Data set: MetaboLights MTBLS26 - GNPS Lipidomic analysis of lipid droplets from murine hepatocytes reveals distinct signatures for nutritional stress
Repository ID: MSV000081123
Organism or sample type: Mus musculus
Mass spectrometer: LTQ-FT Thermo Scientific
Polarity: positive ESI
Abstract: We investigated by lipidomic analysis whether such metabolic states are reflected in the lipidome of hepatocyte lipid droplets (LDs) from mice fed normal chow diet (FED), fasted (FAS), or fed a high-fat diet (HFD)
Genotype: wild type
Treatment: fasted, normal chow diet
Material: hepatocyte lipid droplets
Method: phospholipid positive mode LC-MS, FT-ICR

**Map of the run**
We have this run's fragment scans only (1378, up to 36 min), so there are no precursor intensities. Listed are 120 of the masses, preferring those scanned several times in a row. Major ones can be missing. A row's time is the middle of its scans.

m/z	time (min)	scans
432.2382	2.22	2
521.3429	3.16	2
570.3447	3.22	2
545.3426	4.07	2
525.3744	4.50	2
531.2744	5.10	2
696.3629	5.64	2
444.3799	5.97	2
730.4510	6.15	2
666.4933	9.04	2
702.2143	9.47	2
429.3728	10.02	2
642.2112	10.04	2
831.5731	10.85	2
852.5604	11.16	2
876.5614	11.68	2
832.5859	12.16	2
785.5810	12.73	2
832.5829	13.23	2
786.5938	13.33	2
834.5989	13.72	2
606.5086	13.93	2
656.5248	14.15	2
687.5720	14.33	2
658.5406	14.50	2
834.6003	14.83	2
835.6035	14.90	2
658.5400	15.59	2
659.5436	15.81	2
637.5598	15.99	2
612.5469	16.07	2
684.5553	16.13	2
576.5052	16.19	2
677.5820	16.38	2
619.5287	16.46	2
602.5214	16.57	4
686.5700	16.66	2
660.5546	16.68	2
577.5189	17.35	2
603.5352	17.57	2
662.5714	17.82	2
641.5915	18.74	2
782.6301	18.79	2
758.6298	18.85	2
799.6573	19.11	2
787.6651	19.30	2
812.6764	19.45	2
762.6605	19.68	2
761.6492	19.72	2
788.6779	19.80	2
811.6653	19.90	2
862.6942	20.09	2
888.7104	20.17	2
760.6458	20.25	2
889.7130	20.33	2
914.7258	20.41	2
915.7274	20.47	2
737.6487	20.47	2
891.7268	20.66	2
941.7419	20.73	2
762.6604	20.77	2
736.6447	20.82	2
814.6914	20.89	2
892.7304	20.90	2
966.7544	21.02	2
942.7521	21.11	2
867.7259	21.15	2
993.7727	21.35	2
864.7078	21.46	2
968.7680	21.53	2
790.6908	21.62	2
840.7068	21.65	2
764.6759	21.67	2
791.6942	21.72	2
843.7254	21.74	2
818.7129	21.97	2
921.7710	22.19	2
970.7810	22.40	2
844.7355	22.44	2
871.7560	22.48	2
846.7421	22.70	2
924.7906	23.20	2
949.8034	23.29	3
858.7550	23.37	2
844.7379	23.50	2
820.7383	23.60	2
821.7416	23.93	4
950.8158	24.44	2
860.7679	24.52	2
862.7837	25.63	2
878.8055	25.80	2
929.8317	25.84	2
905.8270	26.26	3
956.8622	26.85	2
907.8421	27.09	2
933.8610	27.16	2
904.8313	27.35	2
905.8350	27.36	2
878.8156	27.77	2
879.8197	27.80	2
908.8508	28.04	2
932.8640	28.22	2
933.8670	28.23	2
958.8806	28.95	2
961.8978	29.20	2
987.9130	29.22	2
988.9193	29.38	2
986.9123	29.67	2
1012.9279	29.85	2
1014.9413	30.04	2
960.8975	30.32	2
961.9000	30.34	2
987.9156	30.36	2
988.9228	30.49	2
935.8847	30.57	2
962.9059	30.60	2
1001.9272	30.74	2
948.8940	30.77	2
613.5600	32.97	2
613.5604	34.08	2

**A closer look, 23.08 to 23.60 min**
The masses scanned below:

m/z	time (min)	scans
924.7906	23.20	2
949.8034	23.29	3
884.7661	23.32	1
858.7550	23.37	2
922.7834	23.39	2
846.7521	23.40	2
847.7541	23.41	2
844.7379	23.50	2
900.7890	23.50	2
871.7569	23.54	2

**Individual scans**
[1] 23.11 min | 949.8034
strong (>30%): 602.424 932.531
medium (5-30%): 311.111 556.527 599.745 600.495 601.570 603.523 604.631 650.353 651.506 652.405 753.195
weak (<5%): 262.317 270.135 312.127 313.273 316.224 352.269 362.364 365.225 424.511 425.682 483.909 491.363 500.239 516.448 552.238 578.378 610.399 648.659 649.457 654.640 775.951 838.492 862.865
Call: Tentative composition C61H106NO6+. What was isolated is the M+1 isotope of that ion.

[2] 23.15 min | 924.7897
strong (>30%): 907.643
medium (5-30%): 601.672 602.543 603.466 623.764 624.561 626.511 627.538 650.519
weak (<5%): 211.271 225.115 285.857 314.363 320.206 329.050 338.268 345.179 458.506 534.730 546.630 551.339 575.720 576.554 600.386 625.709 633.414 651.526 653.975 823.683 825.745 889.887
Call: Tentative composition C57H107NNaO6+. This ion alone may not settle the call. Much of the strong signal is not assigned to this ion.

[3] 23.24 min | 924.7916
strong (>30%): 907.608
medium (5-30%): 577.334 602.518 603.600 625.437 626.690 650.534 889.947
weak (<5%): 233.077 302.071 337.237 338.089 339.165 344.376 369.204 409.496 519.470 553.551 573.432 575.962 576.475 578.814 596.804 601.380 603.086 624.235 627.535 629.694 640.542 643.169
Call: Tentative composition C59H106NO6+. This scan alone may not settle the call. Much of the strong signal is not assigned to this ion.

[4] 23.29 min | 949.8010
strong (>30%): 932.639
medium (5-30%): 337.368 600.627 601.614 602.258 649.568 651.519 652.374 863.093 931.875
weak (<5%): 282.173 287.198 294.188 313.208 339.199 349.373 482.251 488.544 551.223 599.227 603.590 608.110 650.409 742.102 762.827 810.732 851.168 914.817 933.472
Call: Tentative composition C61H106NO6+. What was isolated is the M+1 isotope of that ion.

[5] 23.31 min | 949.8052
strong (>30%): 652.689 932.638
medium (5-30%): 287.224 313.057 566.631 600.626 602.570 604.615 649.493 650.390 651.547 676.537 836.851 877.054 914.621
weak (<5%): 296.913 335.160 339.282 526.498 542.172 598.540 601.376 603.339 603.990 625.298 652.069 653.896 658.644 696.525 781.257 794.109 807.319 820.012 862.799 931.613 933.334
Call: Tentative composition C61H106NO6+. What was isolated is the M+1 isotope of that ion.

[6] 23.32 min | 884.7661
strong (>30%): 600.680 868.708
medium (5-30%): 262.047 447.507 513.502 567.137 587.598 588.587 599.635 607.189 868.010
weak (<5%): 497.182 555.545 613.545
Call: Tentative composition C56H102NO6+. This scan alone may not settle the call. Much of the strong signal is not assigned to this ion.

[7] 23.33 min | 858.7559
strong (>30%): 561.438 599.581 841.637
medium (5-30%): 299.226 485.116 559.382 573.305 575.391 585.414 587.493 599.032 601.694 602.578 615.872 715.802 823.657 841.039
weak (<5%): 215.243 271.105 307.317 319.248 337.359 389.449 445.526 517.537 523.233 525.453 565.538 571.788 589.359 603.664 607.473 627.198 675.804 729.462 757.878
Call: Tentative composition C54H100NO6+. This scan alone may not settle the call. (p = 0.72).
Peak formulas, by exact mass:
  319.248 C17H35O5+
  599.581 C41H75O2+
  602.578 C36H76NO5+

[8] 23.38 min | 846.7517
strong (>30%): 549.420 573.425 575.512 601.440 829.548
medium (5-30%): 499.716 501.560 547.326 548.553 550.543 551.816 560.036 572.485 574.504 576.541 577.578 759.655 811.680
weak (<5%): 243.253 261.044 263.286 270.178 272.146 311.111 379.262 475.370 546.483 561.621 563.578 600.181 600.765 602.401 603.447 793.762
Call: Tentative composition C53H100NO6+. Much of the strong signal is not assigned to this ion.

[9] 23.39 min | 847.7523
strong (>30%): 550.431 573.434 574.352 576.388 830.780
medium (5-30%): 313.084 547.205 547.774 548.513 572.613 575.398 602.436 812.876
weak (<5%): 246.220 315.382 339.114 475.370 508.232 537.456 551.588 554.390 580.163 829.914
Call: Tentative composition C53H100NO6+. What was isolated is the M+1 isotope of that ion.

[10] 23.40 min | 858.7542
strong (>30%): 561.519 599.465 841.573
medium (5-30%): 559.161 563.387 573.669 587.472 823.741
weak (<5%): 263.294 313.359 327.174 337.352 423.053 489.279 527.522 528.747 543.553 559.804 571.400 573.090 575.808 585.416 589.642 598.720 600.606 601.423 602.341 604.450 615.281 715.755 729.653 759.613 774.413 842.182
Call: Tentative composition C54H100NO6+. This scan alone may not settle the call. Much of the strong signal is not assigned to this ion.

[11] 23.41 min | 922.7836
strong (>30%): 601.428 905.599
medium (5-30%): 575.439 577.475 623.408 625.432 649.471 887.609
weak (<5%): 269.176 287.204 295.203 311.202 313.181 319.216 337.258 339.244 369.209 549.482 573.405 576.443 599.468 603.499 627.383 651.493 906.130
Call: Tentative composition C59H104NO6+. Much of the strong signal is not assigned to this ion.

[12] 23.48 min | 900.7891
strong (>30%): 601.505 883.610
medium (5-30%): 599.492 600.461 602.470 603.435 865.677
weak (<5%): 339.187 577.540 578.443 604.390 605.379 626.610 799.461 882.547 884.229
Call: Tentative composition C57H104NO6+. What was isolated is the M+2 isotope of that ion.

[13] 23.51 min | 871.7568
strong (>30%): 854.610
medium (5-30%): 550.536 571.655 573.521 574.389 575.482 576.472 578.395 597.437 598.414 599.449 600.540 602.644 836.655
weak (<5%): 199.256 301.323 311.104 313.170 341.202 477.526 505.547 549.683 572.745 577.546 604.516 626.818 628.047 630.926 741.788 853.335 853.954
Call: Tentative composition C55H100NO6+. What was isolated is the M+1 isotope of that ion.

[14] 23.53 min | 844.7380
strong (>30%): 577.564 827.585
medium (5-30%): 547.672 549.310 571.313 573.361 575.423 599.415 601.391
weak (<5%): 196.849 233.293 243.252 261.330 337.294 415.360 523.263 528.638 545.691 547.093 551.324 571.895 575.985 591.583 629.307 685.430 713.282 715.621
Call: Tentative composition C51H99NNaO6+. This ion alone may not settle the call. Much of the strong signal is not assigned to this ion.

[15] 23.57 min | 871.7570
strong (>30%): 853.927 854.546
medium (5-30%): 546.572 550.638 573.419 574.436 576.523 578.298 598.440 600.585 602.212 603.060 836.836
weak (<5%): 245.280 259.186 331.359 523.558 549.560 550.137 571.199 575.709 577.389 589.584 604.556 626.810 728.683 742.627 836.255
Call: Tentative composition C55H100NO6+. What was isolated is the M+1 isotope of that ion.

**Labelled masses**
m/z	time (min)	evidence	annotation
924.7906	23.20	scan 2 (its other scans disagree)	tentatively C57H107NNaO6+ (the spectrum may be mixed)
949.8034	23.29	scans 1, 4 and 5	perhaps an isotope peak of C61H106NO6+
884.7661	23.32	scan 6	tentatively C56H102NO6+ (the spectrum may be mixed)
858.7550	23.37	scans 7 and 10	tentatively C54H100NO6+
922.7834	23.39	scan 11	tentatively C59H104NO6+ (the spectrum may be mixed)
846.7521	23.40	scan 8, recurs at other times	tentatively C53H100NO6+ (the spectrum may be mixed) (perhaps background, or a peak's tail)
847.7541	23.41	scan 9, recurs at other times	perhaps an isotope peak of C53H100NO6+ (perhaps background, or a peak's tail)
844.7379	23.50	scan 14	tentatively C51H99NNaO6+ (the spectrum may be mixed)
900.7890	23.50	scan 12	perhaps an isotope peak of C57H104NO6+
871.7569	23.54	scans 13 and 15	perhaps an isotope peak of C55H100NO6+